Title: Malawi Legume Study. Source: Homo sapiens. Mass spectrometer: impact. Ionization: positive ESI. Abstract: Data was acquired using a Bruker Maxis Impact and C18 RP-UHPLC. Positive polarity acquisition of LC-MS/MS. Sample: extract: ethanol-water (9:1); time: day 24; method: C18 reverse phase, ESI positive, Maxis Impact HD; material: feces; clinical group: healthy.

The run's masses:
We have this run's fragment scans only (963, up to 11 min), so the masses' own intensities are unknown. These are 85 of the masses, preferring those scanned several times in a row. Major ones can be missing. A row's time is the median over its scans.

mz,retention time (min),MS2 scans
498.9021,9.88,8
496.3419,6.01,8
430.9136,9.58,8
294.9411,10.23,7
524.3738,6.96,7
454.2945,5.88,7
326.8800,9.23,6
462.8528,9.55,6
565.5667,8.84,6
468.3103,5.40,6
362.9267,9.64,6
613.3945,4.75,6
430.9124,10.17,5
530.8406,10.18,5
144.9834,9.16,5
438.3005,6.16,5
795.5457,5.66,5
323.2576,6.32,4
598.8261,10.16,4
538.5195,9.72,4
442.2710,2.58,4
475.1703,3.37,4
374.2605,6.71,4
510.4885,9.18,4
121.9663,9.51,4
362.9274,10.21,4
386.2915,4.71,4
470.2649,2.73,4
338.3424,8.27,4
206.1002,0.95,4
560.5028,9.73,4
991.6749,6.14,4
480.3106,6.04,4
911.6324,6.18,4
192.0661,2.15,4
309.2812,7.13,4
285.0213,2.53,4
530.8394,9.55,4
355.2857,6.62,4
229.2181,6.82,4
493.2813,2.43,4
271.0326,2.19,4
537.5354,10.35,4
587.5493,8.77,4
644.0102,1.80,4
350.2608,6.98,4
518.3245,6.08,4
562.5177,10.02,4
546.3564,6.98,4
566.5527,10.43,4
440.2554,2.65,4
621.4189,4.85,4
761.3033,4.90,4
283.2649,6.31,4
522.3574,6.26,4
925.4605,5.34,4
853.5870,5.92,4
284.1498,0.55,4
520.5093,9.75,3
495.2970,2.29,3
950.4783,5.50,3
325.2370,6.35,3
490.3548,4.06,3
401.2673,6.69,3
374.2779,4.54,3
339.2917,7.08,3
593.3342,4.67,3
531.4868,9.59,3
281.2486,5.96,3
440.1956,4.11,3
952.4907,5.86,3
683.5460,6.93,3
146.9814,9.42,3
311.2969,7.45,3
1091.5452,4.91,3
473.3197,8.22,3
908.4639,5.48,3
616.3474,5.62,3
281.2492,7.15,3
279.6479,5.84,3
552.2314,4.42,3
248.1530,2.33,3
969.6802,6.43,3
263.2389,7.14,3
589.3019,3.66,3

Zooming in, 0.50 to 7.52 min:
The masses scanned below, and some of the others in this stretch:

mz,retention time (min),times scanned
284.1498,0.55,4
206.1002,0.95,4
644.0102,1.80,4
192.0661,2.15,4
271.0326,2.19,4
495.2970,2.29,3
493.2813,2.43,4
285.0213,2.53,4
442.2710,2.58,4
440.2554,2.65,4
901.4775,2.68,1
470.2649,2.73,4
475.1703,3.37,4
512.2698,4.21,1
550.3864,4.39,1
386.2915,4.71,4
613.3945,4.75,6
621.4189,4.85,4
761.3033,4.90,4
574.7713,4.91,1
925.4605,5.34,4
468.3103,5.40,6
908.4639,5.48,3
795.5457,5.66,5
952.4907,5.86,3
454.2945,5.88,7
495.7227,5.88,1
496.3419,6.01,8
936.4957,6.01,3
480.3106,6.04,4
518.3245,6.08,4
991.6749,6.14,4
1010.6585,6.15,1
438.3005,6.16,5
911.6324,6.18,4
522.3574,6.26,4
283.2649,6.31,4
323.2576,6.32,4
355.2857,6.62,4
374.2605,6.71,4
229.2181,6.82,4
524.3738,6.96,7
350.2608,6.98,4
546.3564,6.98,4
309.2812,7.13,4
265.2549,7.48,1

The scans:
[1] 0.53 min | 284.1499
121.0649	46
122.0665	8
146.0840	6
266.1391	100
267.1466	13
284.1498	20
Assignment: Ion C14H22NO5+, likely [M+H]+ of C14H21NO5; structure open. Estimated probability 0.91.
Peak formulas, by exact mass:
  121.0649 C8H9O+
  266.1391 C14H20NO4+ (loss of H2O)
  284.1498 precursor

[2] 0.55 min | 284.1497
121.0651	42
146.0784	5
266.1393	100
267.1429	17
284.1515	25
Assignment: Ion C14H22NO5+, likely [M+H]+ of C14H21NO5; structure open. Estimated probability 0.91.
Peak formulas, by exact mass:
  121.0651 C8H9O+
  266.1393 C14H20NO4+ (loss of H2O)
  284.1515 precursor

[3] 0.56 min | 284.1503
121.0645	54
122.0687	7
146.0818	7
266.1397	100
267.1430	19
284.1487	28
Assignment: Ion C14H22NO5+, likely [M+H]+ of C14H21NO5; structure open. Estimated probability 0.91.
Peak formulas, by exact mass:
  121.0645 C8H9O+
  146.0818 C6H12NO3+
  266.1397 C14H20NO4+ (loss of H2O)
  284.1487 precursor

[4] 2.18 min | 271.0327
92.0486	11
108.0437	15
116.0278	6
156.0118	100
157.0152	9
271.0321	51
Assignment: [M+H]+, C9H10N4O2S2, c1(C)nnc(NS(=O)(=O)c2ccc(N)cc2)s1, sulfamethizole [level 2].
Peak formulas, by exact mass:
  92.0486 C6H6N+ (*c1ccc(N)cc1)
  108.0437 C6H6NO+
  116.0278 C3H6N3S+
  156.0118 C6H6NO2S+ (*S(=O)(=O)c1ccc(N)cc1)
  271.0321 precursor

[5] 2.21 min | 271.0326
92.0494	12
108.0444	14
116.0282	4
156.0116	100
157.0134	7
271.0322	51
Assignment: Neutral formula C9H10N4O2S2 ([M+H]+); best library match sulfamethizole, SMILES Cc1nnc(NS(=O)(=O)c2ccc(N)cc2)s1.
Peak formulas, by exact mass:
  92.0494 C6H6N+ (*c1ccc(N)cc1)
  108.0444 C6H6NO+
  116.0282 C3H6N3S+
  156.0116 C6H6NO2S+ (*S(=O)(=O)c1ccc(N)cc1)
  271.0322 precursor

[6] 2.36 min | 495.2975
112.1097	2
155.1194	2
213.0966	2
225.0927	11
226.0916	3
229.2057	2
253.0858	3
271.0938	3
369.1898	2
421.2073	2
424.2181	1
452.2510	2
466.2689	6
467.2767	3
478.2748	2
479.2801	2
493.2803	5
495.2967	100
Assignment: Ion C28H39N4O4+, likely [M+H]+ of C28H38N4O4; structure open. Estimated probability 0.94. Likely class: Macrolactams.
Candidates for C28H38N4O4 [M+H]+, with the chance of each:
  O=C1CC(c2ccc(O)cc2)NCCCNCCCCN(C(=O)C=Cc2ccc(O)cc2)CCCN1 9%
  O=C1CC2NCCCNCCCCN(CCCN1)C(=O)CCc1ccc(O)c(c1)Oc1ccc2cc1 (in silico) 9%
  other 82%
Peak formulas, by exact mass:
  225.0927 C15H13O2+
  253.0858 C16H13O3+
  369.1898 C20H25N4O3+
  452.2510 C26H34N3O4+ (loss of C2H5N)
  466.2689 C27H36N3O4+ (loss of CH3N)
  495.2967 precursor

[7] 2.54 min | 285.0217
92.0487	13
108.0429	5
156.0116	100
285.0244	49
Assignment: Formula C10H9ClN4O2S, ion [M+H]+. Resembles Sulfachloropyridazine (Nc1ccc(S(=O)(=O)Nc2ccc(Cl)nn2)cc1) but not peak for peak; possibly an isomer. (Benzenoids > Benzene and substituted derivatives).
Peak formulas, by exact mass:
  92.0487 C6H6N+
  156.0116 C6H6NO2S+

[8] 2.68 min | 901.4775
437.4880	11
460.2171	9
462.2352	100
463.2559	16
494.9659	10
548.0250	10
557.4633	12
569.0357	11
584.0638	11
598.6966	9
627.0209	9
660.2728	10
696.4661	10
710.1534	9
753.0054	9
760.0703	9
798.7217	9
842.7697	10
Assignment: Ion C50H66N6NaO8+, likely [2M+Na]+ of C25H33N3O4; structure open. Another ion of the same compound would help confirm this. Estimated probability 0.83.

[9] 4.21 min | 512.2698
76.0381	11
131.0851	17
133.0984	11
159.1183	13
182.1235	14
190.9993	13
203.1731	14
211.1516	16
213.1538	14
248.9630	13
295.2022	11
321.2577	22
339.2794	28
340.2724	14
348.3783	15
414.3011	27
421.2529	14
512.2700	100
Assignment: Ion formula probably C26H42NO7S+. This scan alone may not settle the call.

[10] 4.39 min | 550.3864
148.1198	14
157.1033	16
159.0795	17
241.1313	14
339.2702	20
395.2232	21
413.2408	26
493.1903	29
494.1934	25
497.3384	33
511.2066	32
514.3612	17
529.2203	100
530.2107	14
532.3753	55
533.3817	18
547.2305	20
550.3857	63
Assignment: Precursor loses H2O to 532.3753.

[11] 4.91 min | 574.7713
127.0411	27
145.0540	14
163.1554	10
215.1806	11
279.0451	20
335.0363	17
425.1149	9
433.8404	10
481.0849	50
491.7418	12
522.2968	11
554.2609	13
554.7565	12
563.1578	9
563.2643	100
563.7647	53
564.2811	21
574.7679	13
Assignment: Low-mass fragments fit 163.1554 C6H19N4O+.

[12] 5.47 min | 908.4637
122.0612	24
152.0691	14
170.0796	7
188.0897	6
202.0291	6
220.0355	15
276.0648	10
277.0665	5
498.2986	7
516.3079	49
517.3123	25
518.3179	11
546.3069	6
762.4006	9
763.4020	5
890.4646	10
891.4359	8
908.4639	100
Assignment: Precursor loses NH3 to 891.4359, C6H10O4 to 762.4006. Low-mass fragments fit 122.0612 C7H8NO+.

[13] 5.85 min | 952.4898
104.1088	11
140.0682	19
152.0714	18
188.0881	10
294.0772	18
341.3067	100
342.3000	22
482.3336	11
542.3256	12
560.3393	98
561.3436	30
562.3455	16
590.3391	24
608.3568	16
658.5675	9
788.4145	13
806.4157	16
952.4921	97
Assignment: Low-mass fragments fit 152.0714 C8H10NO2+.

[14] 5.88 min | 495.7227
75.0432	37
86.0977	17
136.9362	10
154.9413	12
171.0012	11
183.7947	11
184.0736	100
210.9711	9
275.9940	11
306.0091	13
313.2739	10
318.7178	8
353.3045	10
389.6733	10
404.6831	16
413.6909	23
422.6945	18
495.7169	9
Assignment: Low-mass fragments fit 86.0977 C5H12N+, 75.0432 C3H7O2+.

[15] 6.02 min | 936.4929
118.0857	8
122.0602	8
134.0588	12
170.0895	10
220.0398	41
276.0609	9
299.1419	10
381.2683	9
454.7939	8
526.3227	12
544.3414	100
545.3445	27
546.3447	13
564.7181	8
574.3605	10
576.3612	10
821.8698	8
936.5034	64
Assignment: Low-mass fragments fit 118.0857 C5H12NO2+.

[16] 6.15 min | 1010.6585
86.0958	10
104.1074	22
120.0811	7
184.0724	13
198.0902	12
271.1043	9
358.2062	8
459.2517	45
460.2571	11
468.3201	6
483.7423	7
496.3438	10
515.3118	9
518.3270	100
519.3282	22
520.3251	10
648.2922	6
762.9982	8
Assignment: Low-mass fragments fit 120.0811 C8H10N+, 104.1074 C5H14NO+, 86.0958 C5H12N+. Commonly read as 104.1074 (choline), though other structures fit.

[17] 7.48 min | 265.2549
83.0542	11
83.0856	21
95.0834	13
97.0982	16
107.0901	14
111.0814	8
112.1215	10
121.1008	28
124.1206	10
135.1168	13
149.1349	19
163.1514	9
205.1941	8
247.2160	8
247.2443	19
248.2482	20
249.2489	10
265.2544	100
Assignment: Composition C18H33O+; not identified further.

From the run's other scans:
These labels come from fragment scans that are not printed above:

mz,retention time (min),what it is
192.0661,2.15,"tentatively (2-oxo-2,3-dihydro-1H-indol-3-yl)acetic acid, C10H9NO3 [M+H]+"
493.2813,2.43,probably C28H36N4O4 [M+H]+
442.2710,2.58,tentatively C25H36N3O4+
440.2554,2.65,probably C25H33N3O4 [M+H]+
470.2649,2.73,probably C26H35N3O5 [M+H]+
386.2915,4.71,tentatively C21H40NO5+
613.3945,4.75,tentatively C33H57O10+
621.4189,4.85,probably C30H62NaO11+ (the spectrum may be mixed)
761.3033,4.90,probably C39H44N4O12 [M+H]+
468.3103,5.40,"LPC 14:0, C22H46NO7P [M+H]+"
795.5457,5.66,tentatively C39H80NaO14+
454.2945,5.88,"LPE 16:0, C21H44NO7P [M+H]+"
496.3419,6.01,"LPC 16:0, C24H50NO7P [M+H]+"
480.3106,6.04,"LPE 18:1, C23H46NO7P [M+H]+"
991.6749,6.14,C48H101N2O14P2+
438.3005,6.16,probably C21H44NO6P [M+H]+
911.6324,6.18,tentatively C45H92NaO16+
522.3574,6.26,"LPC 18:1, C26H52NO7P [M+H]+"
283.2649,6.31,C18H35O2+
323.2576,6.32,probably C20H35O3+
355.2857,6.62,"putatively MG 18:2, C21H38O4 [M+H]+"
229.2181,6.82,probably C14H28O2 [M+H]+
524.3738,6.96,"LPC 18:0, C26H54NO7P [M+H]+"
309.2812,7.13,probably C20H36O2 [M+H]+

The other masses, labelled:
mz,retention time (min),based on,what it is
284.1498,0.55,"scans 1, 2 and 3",probably C14H21NO5 [M+H]+
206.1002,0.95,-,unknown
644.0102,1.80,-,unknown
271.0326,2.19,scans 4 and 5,"putatively sulfamethizole, C9H10N4O2S2 [M+H]+, often an added standard"
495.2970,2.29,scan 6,probably C28H38N4O4 [M+H]+
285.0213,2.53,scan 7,"tentatively Sulfachloropyridazine or an isomer, C10H9ClN4O2S [M+H]+, often an added standard"
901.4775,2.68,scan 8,probably C25H33N3O4 [2M+Na]+
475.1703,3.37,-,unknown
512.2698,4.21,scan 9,tentatively C26H42NO7S+
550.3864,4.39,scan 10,unknown
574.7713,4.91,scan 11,unknown
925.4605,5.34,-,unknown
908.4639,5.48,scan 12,unknown
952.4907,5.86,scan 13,unknown
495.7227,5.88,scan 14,unknown
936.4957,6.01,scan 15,unknown
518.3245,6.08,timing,probably [M+Na]+ of the molecule that gives 496.3419 (LPC 16:0)
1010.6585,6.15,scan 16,unknown
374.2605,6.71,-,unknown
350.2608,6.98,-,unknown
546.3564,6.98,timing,probably [M+Na]+ of the molecule that gives 524.3738 (LPC 18:0)
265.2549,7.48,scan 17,probably C18H33O+

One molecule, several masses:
- At 6.01 min, 2 masses probably come from one molecule, LPC 16:0 (C24H50NO7P): 496.3419 [M+H]+ and 518.3245 [M+Na]+.
- At 6.96 min, 2 masses probably come from one molecule, LPC 18:0 (C26H54NO7P): 524.3738 [M+H]+ and 546.3564 [M+Na]+.